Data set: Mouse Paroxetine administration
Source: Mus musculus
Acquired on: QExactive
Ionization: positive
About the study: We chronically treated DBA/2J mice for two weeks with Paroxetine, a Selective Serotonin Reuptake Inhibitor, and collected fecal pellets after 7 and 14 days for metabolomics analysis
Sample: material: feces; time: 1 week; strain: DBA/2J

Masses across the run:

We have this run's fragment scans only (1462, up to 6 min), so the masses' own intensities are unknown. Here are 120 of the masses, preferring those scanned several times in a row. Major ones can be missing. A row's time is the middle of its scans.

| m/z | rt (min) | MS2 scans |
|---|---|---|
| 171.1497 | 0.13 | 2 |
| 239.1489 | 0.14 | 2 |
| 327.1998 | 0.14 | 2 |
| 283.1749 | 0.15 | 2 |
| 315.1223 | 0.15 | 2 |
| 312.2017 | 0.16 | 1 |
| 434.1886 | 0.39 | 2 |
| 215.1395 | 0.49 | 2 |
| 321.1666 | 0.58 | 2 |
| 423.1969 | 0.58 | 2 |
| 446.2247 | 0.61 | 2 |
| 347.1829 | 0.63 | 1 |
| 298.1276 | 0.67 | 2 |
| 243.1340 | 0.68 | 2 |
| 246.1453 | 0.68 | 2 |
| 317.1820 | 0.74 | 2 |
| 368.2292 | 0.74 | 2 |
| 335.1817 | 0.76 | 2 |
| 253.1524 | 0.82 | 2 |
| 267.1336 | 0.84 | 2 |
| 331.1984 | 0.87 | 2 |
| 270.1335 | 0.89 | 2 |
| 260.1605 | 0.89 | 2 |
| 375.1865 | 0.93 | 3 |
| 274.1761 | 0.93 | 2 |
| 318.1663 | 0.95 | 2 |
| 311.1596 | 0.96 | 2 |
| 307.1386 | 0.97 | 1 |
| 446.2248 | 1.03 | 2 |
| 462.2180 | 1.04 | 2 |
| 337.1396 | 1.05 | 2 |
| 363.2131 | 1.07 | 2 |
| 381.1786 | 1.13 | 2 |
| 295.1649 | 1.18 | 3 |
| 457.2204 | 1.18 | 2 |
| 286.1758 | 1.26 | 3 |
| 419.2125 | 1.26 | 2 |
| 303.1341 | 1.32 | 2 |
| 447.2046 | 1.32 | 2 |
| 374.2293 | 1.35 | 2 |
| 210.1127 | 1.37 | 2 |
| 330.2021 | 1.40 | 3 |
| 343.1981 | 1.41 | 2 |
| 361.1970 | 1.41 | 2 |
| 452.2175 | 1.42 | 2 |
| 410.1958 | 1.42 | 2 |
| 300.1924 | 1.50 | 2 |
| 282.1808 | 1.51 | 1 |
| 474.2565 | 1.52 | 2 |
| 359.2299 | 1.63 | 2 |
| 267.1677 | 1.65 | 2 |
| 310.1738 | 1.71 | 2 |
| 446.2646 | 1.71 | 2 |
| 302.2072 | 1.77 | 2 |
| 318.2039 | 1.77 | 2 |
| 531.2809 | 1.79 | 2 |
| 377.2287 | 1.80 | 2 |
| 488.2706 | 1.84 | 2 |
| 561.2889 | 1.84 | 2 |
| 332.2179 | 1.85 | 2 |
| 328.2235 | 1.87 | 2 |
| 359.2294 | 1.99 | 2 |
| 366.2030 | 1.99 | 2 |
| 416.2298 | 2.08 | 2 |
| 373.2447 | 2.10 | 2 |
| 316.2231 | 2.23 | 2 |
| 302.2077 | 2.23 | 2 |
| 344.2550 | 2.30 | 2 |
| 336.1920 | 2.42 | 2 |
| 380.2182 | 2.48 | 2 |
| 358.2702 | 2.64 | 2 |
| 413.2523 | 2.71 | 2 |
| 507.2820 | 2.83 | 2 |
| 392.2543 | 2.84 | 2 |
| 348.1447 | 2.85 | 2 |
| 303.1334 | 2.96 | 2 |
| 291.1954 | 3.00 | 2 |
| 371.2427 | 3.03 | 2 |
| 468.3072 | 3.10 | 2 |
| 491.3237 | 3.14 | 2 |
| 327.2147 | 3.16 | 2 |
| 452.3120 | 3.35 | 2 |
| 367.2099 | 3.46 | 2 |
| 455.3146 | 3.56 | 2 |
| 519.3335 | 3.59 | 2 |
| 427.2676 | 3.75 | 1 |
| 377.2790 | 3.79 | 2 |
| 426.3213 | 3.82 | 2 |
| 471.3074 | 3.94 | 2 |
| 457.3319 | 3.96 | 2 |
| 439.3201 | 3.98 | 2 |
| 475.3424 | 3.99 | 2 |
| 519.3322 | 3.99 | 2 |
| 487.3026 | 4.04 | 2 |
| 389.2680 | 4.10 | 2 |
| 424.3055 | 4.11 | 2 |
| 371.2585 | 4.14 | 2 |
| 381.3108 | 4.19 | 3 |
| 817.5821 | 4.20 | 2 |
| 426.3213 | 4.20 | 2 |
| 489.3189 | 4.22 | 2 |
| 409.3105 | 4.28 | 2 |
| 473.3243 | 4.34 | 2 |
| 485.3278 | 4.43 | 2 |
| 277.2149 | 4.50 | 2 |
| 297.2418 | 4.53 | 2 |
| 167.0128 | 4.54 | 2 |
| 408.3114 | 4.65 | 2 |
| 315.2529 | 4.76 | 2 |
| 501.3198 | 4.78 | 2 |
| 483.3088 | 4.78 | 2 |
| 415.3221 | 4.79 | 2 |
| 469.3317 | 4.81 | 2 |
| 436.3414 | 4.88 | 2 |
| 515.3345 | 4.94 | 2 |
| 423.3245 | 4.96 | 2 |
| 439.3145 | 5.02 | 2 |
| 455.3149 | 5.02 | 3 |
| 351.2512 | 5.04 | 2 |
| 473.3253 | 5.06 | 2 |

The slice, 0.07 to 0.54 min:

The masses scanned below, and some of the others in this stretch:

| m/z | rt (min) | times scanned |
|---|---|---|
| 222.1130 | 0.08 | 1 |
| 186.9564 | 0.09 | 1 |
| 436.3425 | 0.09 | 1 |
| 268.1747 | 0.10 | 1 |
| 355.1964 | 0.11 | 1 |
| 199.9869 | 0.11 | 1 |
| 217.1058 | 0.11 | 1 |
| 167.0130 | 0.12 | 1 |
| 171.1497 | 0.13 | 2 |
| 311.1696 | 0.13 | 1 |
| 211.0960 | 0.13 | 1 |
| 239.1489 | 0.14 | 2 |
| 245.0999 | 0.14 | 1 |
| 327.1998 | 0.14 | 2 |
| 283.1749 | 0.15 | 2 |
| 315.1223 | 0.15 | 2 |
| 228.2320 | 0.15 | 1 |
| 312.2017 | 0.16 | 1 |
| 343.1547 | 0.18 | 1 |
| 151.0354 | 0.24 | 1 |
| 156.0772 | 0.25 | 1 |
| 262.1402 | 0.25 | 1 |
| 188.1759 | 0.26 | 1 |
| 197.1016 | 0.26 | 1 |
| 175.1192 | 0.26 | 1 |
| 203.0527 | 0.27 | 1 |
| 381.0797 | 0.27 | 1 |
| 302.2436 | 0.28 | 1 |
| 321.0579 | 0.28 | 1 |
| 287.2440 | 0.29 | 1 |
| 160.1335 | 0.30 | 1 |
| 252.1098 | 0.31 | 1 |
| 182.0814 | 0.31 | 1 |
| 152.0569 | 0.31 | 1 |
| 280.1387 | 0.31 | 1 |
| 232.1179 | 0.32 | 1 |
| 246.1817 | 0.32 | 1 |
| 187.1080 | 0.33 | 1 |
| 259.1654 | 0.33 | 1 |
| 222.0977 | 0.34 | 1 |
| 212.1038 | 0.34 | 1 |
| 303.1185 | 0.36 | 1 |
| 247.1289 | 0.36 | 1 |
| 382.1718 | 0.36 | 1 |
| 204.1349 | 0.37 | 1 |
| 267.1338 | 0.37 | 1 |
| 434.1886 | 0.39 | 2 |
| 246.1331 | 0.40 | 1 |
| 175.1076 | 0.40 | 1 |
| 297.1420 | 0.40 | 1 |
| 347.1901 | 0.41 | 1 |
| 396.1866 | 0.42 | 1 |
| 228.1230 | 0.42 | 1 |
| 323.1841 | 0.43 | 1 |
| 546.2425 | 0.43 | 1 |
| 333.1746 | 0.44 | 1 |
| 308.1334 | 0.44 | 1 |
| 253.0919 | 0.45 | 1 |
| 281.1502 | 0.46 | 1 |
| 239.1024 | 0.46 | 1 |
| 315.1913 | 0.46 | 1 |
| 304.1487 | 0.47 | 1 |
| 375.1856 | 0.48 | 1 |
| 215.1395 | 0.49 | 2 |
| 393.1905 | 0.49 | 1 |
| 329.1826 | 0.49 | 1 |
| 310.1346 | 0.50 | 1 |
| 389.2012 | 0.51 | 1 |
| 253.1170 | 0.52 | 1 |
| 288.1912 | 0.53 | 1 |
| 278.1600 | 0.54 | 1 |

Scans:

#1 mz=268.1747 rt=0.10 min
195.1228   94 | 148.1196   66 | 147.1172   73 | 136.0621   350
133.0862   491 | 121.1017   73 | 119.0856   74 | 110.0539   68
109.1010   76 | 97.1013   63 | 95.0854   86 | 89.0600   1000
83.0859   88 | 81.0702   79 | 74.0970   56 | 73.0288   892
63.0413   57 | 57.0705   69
Ion C11H26NO6+, likely [M+NH4]+ of C11H22O6; structure open.
Assigned peaks: 57.0705 C4H9+; 73.0288 C3H5O2+; 81.0702 C6H9+; 83.0859 C6H11+; 89.0600 C4H9O2+; 95.0854 C7H11+; 97.1013 C7H13+; 109.1010 C8H13+; 119.0856 C9H11+; 121.1017 C9H13+; 133.0862 C6H13O3+; 195.1228 C8H19O5+
Structure candidates for C11H22O6 [M+NH4]+, most likely first: CCOCCOCCOCCOCCOC=O (in silico) 0.10; 3-[2-[2-[2-(2-hydroxyethoxy)ethoxy]ethoxy]ethoxy]propanal, O=CCCOCCOCCOCCOCCO 0.09; 2-[2-[2-[2-(oxiran-2-ylmethoxy)ethoxy]ethoxy]ethoxy]ethanol, OCCOCCOCCOCCOCC1CO1 0.04; something else 0.77

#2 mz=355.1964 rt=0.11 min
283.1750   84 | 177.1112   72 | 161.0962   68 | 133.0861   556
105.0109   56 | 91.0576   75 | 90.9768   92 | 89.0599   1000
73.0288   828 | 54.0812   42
Ion C15H31O9+, likely [M+H]+ of C15H30O9; structure open. Likely class: Carboxylic acids and derivatives.
Assigned peaks: 73.0288 C3H5O2+; 89.0599 C4H9O2+; 133.0861 C6H13O3+; 161.0962 C11H13O+; 177.1112 C8H17O4+; 283.1750 C12H27O7+
Structure candidates for C15H30O9 [M+H]+, most likely first: O=COCCOCCOCCOCCOCCOCCOCCO (in silico) 0.22; something else 0.78

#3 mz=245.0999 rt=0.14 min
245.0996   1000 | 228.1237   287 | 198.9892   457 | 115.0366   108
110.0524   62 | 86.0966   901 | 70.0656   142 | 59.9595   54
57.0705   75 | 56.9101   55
Low-mass fragments fit 86.0966 C5H12N+, 70.0656 C4H8N+, 57.0705 C4H9+. No confident formula. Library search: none.

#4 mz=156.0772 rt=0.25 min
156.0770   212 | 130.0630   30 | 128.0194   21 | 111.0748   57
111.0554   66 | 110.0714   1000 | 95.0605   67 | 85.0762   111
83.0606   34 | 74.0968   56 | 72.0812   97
Likely histidine, NC(Cc1c[nH]cn1)C(=O)O (C6H9N3O2, [M+H]+). Likely class: Carboxylic acids and derivatives.
Assigned peaks: 72.0812 C4H10N+; 85.0762 C4H9N2+; 95.0605 C5H7N2+; 110.0714 C5H8N3+ histidine immonium; 111.0554 C5H7N2O+; 156.0770 C6H10N3O2+ precursor
Structure candidates for C6H9N3O2 [M+H]+, most likely first: histidine, NC(Cc1c[nH]cn1)C(=O)O 0.89; something else 0.11

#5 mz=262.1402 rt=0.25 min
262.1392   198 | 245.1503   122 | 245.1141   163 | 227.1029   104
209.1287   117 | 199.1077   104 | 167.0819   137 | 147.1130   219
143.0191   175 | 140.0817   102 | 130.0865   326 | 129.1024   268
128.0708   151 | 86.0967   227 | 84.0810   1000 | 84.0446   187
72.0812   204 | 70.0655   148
Tentative composition C10H20N3O5+. This spectrum alone may not be enough to confirm it.
Assigned peaks: 70.0655 C4H8N+; 72.0812 C4H10N+; 84.0446 C4H6NO+; 84.0810 C5H10N+; 86.0967 C5H12N+; 128.0708 C6H10NO2+; 129.1024 C6H13N2O+; 130.0865 C6H12NO2+; 140.0817 C6H10N3O+; 147.1130 C6H15N2O2+; 167.0819 C8H11N2O2+; 199.1077 C9H15N2O3+; 227.1029 C10H15N2O4+; 245.1141 C10H17N2O5+; 262.1392 C10H20N3O5+ precursor

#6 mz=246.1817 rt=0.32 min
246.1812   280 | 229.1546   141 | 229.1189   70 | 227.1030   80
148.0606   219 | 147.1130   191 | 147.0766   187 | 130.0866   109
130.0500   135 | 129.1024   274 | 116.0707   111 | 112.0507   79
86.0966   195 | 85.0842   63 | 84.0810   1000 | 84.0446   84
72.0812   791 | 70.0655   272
Ion C11H24N3O3+, likely [M+H]+ of C11H23N3O3; structure open. Likely class: Carboxylic acids and derivatives.
Assigned peaks: 70.0655 C4H8N+; 72.0812 C4H10N+; 84.0446 C4H6NO+; 84.0810 C5H10N+; 86.0966 C5H12N+; 112.0507 C4H6N3O+; 116.0707 C5H10NO2+; 129.1024 C6H13N2O+; 130.0500 C5H8NO3+; 130.0866 C6H12NO2+; 147.0766 C5H11N2O3+; 147.1130 C6H15N2O2+; 229.1546 C11H21N2O3+; 246.1812 C11H24N3O3+ precursor
Structure candidates for C11H23N3O3 [M+H]+, most likely first: Valyllysine, CC(C)C(N)C(=O)NC(CCCCN)C(=O)O 0.39; Lysylvaline, CC(C)C(NC(=O)C(N)CCCCN)C(=O)O 0.05; something else 0.56

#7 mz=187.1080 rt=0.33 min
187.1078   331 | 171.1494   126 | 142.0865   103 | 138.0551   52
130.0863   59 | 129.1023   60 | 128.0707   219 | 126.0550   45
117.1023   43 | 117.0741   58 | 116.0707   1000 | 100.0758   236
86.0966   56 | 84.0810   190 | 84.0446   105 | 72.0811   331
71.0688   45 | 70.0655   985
Ion formula C8H15N2O3+; adduct and structure open. Likely class: Carboxylic acids and derivatives.
Assigned peaks: 70.0655 C4H8N+; 72.0811 C4H10N+; 84.0446 C4H6NO+; 84.0810 C5H10N+; 86.0966 C5H12N+; 100.0758 C5H10NO+; 116.0707 C5H10NO2+; 117.1023 C5H13N2O+; 126.0550 C6H8NO2+; 128.0707 C6H10NO2+; 129.1023 C6H13N2O+; 130.0863 C6H12NO2+; 138.0551 C7H8NO2+; 142.0865 C7H12NO2+; 187.1078 C8H15N2O3+ precursor

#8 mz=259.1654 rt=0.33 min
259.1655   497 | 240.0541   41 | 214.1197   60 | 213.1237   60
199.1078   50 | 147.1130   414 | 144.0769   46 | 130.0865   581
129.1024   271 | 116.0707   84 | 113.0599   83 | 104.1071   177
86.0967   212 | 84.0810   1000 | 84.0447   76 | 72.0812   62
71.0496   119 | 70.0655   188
Ion formula C12H23N2O4+; adduct and structure open. Likely class: Carboxylic acids and derivatives.
Assigned peaks: 70.0655 C4H8N+; 71.0496 C4H7O+; 72.0812 C4H10N+; 84.0447 C4H6NO+; 84.0810 C5H10N+; 86.0967 C5H12N+; 104.1071 C5H14NO+; 113.0599 C6H9O2+; 116.0707 C5H10NO2+; 129.1024 C6H13N2O+; 130.0865 C6H12NO2+; 147.1130 C6H15N2O2+; 199.1078 C9H15N2O3+; 213.1237 C10H17N2O3+; 259.1655 C12H23N2O4+ precursor

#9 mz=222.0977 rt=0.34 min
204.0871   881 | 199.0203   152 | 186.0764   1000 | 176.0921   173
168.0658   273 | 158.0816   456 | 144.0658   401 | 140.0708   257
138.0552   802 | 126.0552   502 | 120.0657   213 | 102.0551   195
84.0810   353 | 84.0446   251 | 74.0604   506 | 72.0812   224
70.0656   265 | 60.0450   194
Ion C8H16NO6+, likely [M+H]+ of C8H15NO6; structure open. Likely class: Organooxygen compounds.
Assigned peaks: 60.0450 C2H6NO+; 70.0656 C4H8N+; 72.0812 C4H10N+; 74.0604 C3H8NO+; 84.0446 C4H6NO+; 84.0810 C5H10N+; 102.0551 C4H8NO2+; 126.0552 C6H8NO2+; 138.0552 C7H8NO2+; 140.0708 C7H10NO2+; 144.0658 C6H10NO3+; 158.0816 C7H12NO3+; 168.0658 C8H10NO3+; 176.0921 C7H14NO4+; 186.0764 C8H12NO4+; 204.0871 C8H14NO5+
Structure candidates for C8H15NO6 [M+H]+, most likely first: N-Acetyl-D-Mannosamine, CC(=O)NC(C=O)C(O)C(O)C(O)CO 0.11; N-acetylglucosamine, CC(=O)NC1C(O)OC(CO)C(O)C1O 0.10; CN(C=O)C1C(O)OC(CO)C(O)C1O 0.04; something else 0.75

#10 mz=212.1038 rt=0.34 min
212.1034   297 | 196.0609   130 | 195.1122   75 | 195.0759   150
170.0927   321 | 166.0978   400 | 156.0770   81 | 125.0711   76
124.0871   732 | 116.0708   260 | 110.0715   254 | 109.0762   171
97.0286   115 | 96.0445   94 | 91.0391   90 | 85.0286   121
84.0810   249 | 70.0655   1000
Ion C9H14N3O3+, likely [M+H]+ of C9H13N3O3; structure open. Likely class: Carboxylic acids and derivatives.
Assigned peaks: 70.0655 C4H8N+; 84.0810 C5H10N+; 85.0286 C4H5O2+; 91.0391 C3H7O3+; 96.0445 C5H6NO+; 97.0286 C5H5O2+; 109.0762 C6H9N2+; 110.0715 C5H8N3+; 116.0708 C5H10NO2+; 124.0871 C6H10N3+; 125.0711 C6H9N2O+; 156.0770 C6H10N3O2+; 166.0978 C8H12N3O+; 170.0927 C7H12N3O2+; 195.0759 C9H11N2O3+; 212.1034 C9H14N3O3+ precursor

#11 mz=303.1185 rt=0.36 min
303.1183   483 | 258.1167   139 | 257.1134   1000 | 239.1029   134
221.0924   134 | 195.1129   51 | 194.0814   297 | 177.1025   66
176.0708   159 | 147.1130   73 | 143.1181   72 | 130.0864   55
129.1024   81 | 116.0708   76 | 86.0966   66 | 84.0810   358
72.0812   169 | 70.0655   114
Ion C12H19N2O7+, likely [M+H]+ of C12H18N2O7; structure open. Likely class: Carboxylic acids and derivatives.
Assigned peaks: 70.0655 C4H8N+; 72.0812 C4H10N+; 84.0810 C5H10N+; 86.0966 C5H12N+; 116.0708 C5H10NO2+; 129.1024 C6H13N2O+; 130.0864 C6H12NO2+; 143.1181 C7H15N2O+; 147.1130 C6H15N2O2+; 176.0708 C10H10NO2+; 177.1025 C10H13N2O+; 194.0814 C10H12NO3+; 195.1129 C10H15N2O2+; 221.0924 C11H13N2O3+; 239.1029 C11H15N2O4+; 257.1134 C11H17N2O5+; 303.1183 C12H19N2O7+ precursor

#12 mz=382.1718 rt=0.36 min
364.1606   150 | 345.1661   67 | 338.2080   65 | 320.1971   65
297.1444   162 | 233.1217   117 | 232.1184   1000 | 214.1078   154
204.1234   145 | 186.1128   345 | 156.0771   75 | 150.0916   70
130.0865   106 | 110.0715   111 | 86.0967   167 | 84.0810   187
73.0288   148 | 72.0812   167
Ion C15H28NO10+, likely [M+H]+ of C15H27NO10; structure open. Likely class: Carboxylic acids and derivatives.
Assigned peaks: 72.0812 C4H10N+; 73.0288 C3H5O2+; 84.0810 C5H10N+; 86.0967 C5H12N+; 130.0865 C6H12NO2+; 150.0916 C9H12NO+; 186.1128 C9H16NO3+; 204.1234 C9H18NO4+; 214.1078 C10H16NO4+; 232.1184 C10H18NO5+; 364.1606 C15H26NO9+

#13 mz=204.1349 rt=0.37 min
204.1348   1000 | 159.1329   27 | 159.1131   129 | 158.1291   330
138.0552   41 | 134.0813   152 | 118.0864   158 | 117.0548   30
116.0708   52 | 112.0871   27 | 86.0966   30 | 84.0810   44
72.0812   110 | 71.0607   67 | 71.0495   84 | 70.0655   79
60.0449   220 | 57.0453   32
Ion C8H18N3O3+, likely [M+H]+ of C8H17N3O3; structure open.
Assigned peaks: 57.0453 C2H5N2+; 60.0449 C2H6NO+; 70.0655 C4H8N+; 71.0495 C4H7O+; 71.0607 C3H7N2+; 72.0812 C4H10N+; 84.0810 C5H10N+; 86.0966 C5H12N+; 112.0871 C5H10N3+; 116.0708 C5H10NO2+; 117.0548 C5H9O3+; 118.0864 C5H12NO2+; 134.0813 C5H12NO3+; 158.1291 C7H16N3O+; 159.1131 C7H15N2O2+; 204.1348 C8H18N3O3+ precursor

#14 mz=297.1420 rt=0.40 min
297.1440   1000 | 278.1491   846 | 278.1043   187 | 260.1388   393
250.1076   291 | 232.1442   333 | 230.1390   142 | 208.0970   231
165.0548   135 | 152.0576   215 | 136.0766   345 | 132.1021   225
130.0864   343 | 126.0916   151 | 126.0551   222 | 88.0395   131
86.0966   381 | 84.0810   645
Low-mass fragments fit 88.0395 C3H6NO2+, 86.0966 C5H12N+, 84.0810 C5H10N+. No confident formula. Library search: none.

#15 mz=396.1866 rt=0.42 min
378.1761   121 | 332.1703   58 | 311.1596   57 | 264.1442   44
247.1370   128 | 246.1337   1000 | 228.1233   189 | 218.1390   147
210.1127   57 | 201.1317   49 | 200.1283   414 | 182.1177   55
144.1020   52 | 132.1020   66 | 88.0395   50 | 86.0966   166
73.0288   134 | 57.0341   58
Ion C16H30NO10+, likely [M+H]+ of C16H29NO10; structure open.
Assigned peaks: 57.0341 C3H5O+; 73.0288 C3H5O2+; 86.0966 C5H12N+; 88.0395 C3H6NO2+; 132.1020 C6H14NO2+; 144.1020 C7H14NO2+; 182.1177 C10H16NO2+; 200.1283 C10H18NO3+; 210.1127 C11H16NO3+; 218.1390 C10H20NO4+; 228.1233 C11H18NO4+; 246.1337 C11H20NO5+; 264.1442 C11H22NO6+; 332.1703 C15H26NO7+; 378.1761 C16H28NO9+

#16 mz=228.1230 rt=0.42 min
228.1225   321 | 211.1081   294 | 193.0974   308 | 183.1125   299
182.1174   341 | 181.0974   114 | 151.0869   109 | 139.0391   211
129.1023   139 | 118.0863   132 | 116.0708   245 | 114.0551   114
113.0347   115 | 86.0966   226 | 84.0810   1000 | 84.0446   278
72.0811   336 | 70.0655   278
Tentative composition C11H18NO4+.
Assigned peaks: 70.0655 C4H8N+; 72.0811 C4H10N+; 84.0446 C4H6NO+; 84.0810 C5H10N+; 86.0966 C5H12N+; 114.0551 C5H8NO2+; 116.0708 C5H10NO2+; 118.0863 C5H12NO2+; 139.0391 C7H7O3+; 182.1174 C10H16NO2+; 228.1225 C11H18NO4+ precursor

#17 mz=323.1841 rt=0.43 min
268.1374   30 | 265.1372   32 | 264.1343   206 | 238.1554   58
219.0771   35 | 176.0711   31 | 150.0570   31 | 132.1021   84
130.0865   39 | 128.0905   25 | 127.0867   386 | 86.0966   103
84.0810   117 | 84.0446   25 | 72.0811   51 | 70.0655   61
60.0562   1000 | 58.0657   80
Tentative composition C14H23N6O3+.
Assigned peaks: 58.0657 C3H8N+; 70.0655 C4H8N+; 72.0811 C4H10N+; 84.0810 C5H10N+; 86.0966 C5H12N+; 127.0867 C6H11N2O+; 132.1021 C6H14NO2+; 238.1554 C12H20N3O2+; 264.1343 C13H18N3O3+

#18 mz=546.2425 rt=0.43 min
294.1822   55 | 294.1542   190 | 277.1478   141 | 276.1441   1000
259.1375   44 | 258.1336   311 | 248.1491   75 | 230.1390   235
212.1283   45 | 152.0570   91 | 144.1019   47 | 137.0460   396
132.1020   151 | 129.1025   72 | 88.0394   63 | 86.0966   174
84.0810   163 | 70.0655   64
Tentative composition C22H36N5O11+. This spectrum alone may not be enough to confirm it.
Assigned peaks: 70.0655 C4H8N+; 84.0810 C5H10N+; 86.0966 C5H12N+; 88.0394 C3H6NO2+; 129.1025 C6H13N2O+; 132.1020 C6H14NO2+; 137.0460 C5H5N4O+; 144.1019 C7H14NO2+; 152.0570 C5H6N5O+; 212.1283 C11H18NO3+; 248.1491 C11H22NO5+; 294.1542 C12H24NO7+; 294.1822 C15H24N3O3+
Structure candidates for C22H35N5O11 [M+H]+, most likely first: CC(C)C(NC(=O)C(N)CC(=O)O)C(=O)N1CCCC1C(=O)NC(CO)C(=O)NC(CCC(=O)O)C(=O)O (in silico) 0.12; something else 0.88

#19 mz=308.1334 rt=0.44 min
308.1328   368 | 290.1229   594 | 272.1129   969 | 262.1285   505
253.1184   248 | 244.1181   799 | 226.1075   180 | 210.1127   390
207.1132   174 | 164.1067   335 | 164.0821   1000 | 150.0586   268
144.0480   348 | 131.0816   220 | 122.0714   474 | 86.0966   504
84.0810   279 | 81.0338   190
Ion C12H22NO8+, likely [M+H]+ of C12H21NO8; structure open. Likely class: Carboxylic acids and derivatives.
Assigned peaks: 81.0338 C5H5O+; 84.0810 C5H10N+; 86.0966 C5H12N+; 164.1067 C10H14NO+; 210.1127 C11H16NO3+; 226.1075 C11H16NO4+; 244.1181 C11H18NO5+; 262.1285 C11H20NO6+; 272.1129 C12H18NO6+; 290.1229 C12H20NO7+; 308.1328 C12H22NO8+ precursor
Structure candidates for C12H21NO8 [M+H]+, most likely first: CC(C)CC(NC(=O)C1OC(O)C(O)C(O)C1O)C(=O)O (in silico) 0.14; CCC(C)C(NC(=O)C1OC(O)C(O)C(O)C1O)C(=O)O (in silico) 0.03; something else 0.83

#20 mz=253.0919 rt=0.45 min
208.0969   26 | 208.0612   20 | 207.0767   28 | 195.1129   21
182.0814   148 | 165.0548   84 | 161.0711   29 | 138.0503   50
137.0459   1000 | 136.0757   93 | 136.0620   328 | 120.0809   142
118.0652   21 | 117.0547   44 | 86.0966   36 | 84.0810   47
Likely Deoxyinosine, O=c1[nH]cnc2c1ncn2C1CC(O)C(CO)O1 (C10H12N4O4, [M+H]+). Likely class: Purine nucleosides.
Assigned peaks: 84.0810 C5H10N+; 117.0547 C5H9O3+ (piece *C1CC(O)C(CO)O1); 136.0757 C8H10NO+; 137.0459 C5H5N4O+ (piece *n1cnc2c(=O)[nH]cnc21); 182.0814 C9H12NO3+
Structure candidates for C10H12N4O4 [M+H]+, most likely first: Deoxyinosine, O=c1[nH]cnc2c1ncn2C1CC(O)C(CO)O1 0.73; something else 0.27

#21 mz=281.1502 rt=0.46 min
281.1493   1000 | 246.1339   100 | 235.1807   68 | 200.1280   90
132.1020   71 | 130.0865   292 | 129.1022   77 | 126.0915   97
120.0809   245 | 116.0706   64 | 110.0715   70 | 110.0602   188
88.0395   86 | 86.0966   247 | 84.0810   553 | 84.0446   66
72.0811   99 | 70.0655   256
Tentative composition C14H21N2O4+. This scan alone may not settle the call.
Assigned peaks: 70.0655 C4H8N+; 72.0811 C4H10N+; 84.0446 C4H6NO+; 84.0810 C5H10N+; 86.0966 C5H12N+; 88.0395 C3H6NO2+; 110.0602 C6H8NO+; 116.0706 C5H10NO2+; 126.0915 C7H12NO+; 129.1022 C6H13N2O+; 130.0865 C6H12NO2+; 132.1020 C6H14NO2+; 200.1280 C10H18NO3+; 281.1493 C14H21N2O4+ precursor

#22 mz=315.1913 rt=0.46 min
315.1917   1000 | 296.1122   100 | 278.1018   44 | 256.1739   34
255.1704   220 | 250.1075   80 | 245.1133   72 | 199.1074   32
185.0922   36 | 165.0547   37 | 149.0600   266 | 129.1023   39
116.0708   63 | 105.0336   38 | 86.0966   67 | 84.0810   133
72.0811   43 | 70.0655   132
Neutral losses: C2H4O2 to 255.1704. Low-mass fragments fit 116.0708 C5H10NO2+, 86.0966 C5H12N+, 84.0810 C5H10N+, 72.0811 C4H10N+, 70.0655 C4H8N+. Tentative formulas, best first: C15H27N2O5+, score 0.21. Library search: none.

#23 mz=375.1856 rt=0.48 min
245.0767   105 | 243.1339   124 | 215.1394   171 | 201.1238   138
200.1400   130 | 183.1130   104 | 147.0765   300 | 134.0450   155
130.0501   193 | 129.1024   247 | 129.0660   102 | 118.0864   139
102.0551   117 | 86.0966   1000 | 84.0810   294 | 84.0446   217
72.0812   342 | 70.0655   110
Tentatively Leu-Asp-Gln, CC(C)CC(N)C(=O)NC(CC(=O)O)C(=O)NC(CCC(N)=O)C(=O)O or a related isomer (C15H26N4O7, [M+H]+). Likely class: Polypeptides.
Assigned peaks: 70.0655 C4H8N+; 72.0812 C4H10N+; 84.0446 C4H6NO+; 84.0810 C5H10N+; 86.0966 C5H12N+; 102.0551 C4H8NO2+; 118.0864 C5H12NO2+; 129.0660 C5H9N2O2+; 129.1024 C6H13N2O+; 130.0501 C5H8NO3+; 134.0450 C4H8NO4+; 147.0765 C5H11N2O3+; 183.1130 C9H15N2O2+; 200.1400 C9H18N3O2+; 201.1238 C9H17N2O3+; 215.1394 C10H19N2O3+; 243.1339 C11H19N2O4+; 245.0767 C9H13N2O6+
Structure candidates for C15H26N4O7 [M+H]+, most likely first: Leu-Asp-Gln, CC(C)CC(N)C(=O)NC(CC(=O)O)C(=O)NC(CCC(N)=O)C(=O)O 0.16; something else 0.84

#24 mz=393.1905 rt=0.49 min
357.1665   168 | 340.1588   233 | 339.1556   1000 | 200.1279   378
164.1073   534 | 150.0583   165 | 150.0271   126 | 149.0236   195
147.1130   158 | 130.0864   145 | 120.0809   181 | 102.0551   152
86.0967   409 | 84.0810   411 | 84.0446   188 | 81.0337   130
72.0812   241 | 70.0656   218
Low-mass fragments fit 102.0551 C4H8NO2+, 86.0967 C5H12N+, 84.0810 C5H10N+, 84.0446 C4H6NO+, 72.0812 C4H10N+, 70.0656 C4H8N+. No confident formula. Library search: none.

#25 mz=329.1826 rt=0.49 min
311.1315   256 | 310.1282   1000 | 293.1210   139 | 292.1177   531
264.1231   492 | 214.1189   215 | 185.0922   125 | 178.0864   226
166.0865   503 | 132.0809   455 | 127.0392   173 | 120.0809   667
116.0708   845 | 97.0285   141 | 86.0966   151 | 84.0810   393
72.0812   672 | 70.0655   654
Ion formula C14H25N4O5+; adduct and structure open.
Assigned peaks: 70.0655 C4H8N+; 72.0812 C4H10N+; 84.0810 C5H10N+; 86.0966 C5H12N+; 97.0285 C5H5O2+; 116.0708 C5H10NO2+; 127.0392 C6H7O3+; 132.0809 C9H10N+; 166.0865 C9H12NO2+; 178.0864 C10H12NO2+; 185.0922 C8H13N2O3+; 214.1189 C9H16N3O3+

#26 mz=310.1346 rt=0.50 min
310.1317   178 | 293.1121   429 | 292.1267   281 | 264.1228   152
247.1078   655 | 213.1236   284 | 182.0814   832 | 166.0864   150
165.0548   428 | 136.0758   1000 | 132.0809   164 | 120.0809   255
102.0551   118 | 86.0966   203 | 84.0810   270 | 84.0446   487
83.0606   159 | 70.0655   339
Low-mass fragments fit 132.0809 C9H10N+, 102.0551 C4H8NO2+, 86.0966 C5H12N+, 84.0810 C5H10N+, 84.0446 C4H6NO+, 83.0606 C4H7N2+, 70.0655 C4H8N+. No confident formula. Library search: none.

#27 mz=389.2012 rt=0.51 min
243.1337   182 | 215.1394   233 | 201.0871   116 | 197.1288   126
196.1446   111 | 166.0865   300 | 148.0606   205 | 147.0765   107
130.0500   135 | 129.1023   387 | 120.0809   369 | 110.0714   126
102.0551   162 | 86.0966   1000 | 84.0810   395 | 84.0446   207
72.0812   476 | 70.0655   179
Low-mass fragments fit 147.0765 C5H11N2O3+, 130.0500 C5H8NO3+, 102.0551 C4H8NO2+, 86.0966 C5H12N+, 84.0810 C5H10N+, 84.0446 C4H6NO+, 72.0812 C4H10N+, 70.0655 C4H8N+. Tentative formulas, best first: C16H29N4O7+, score 0.11. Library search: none.

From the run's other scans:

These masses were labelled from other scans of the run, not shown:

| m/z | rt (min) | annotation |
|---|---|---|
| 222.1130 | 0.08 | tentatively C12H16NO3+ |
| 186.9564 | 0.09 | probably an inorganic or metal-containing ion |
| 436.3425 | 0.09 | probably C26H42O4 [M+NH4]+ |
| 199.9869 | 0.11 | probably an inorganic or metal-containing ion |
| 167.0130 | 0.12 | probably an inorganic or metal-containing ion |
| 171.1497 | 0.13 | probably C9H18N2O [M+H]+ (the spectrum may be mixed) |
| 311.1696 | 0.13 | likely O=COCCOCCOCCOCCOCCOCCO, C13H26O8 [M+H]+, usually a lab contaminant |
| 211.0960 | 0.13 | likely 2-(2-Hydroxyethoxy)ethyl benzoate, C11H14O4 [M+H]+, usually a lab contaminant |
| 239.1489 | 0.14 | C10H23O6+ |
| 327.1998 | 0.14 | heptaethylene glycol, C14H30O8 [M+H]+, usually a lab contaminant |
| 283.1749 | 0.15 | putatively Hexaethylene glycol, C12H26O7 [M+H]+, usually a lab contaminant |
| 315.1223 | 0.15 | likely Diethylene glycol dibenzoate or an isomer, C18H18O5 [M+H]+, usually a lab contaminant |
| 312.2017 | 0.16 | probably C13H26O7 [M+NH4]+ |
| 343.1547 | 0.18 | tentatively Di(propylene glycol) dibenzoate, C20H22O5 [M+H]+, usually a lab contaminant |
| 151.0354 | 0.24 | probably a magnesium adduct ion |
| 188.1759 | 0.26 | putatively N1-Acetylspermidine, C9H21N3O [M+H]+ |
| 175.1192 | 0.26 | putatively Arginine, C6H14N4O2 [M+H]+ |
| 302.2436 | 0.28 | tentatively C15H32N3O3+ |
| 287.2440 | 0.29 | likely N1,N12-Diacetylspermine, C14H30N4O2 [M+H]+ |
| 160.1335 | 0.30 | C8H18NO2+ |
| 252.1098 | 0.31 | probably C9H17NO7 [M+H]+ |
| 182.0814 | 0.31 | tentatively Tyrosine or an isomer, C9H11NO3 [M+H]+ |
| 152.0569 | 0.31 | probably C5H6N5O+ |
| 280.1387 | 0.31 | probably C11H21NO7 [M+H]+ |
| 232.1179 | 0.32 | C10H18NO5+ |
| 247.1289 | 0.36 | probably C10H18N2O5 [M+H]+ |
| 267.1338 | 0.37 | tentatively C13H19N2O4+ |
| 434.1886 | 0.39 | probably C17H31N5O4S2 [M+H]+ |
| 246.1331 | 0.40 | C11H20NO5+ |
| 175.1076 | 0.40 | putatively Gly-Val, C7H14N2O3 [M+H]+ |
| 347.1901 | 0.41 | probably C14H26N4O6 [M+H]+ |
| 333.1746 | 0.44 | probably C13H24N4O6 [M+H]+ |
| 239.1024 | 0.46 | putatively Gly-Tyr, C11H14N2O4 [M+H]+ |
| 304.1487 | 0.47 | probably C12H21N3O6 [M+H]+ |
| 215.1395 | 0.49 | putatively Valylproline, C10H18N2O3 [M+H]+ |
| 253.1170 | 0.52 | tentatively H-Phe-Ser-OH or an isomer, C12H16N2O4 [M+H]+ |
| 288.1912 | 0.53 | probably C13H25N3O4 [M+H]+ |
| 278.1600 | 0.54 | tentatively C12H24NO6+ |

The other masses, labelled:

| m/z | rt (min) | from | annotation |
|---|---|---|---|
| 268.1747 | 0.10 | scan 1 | probably C11H22O6 [M+NH4]+ |
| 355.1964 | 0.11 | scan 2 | probably C15H30O9 [M+H]+ |
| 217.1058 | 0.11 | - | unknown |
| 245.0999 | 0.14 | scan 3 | unknown |
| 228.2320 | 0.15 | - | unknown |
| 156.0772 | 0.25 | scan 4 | likely histidine, C6H9N3O2 [M+H]+ |
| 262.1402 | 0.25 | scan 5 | tentatively C10H20N3O5+ |
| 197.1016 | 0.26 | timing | probably [M+Na]+ of the molecule that gives 175.1192 (putatively Arginine) |
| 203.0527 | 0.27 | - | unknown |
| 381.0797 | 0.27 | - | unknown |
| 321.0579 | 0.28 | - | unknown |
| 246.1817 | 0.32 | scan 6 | probably C11H23N3O3 [M+H]+ |
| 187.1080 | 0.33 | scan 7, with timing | probably [M+H-NH3]+ of the molecule that gives 204.1349 (C8H17N3O3) |
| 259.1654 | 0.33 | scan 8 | C12H23N2O4+ |
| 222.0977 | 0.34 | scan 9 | probably C8H15NO6 [M+H]+ |
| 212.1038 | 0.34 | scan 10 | probably C9H13N3O3 [M+H]+ |
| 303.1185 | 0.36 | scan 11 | probably C12H18N2O7 [M+H]+ |
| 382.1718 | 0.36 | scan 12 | probably C15H27NO10 [M+H]+ |
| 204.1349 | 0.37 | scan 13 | probably C8H17N3O3 [M+H]+ |
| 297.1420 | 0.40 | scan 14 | unknown |
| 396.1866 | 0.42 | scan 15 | probably C16H29NO10 [M+H]+ |
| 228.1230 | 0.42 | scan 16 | tentatively C11H18NO4+ |
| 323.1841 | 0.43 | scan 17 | tentatively C14H23N6O3+ |
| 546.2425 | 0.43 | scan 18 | tentatively C22H36N5O11+ |
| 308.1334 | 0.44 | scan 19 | probably C12H21NO8 [M+H]+ |
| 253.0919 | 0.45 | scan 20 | likely Deoxyinosine, C10H12N4O4 [M+H]+ |
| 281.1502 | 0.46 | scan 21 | tentatively C14H21N2O4+ |
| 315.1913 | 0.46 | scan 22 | unknown |
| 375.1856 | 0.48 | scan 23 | tentatively Leu-Asp-Gln or an isomer, C15H26N4O7 [M+H]+ |
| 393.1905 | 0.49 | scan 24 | unknown |
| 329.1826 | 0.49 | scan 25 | C14H25N4O5+ |
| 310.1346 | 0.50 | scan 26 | unknown |
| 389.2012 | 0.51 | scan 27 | unknown |

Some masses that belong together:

- At 0.26 min, 2 masses probably come from one molecule, putatively Arginine (C6H14N4O2): 175.1192 [M+H]+ and 197.1016 [M+Na]+.
- At 0.37 min, 2 masses probably come from one molecule, C8H17N3O3: 204.1349 [M+H]+ and 187.1080 [M+H-NH3]+.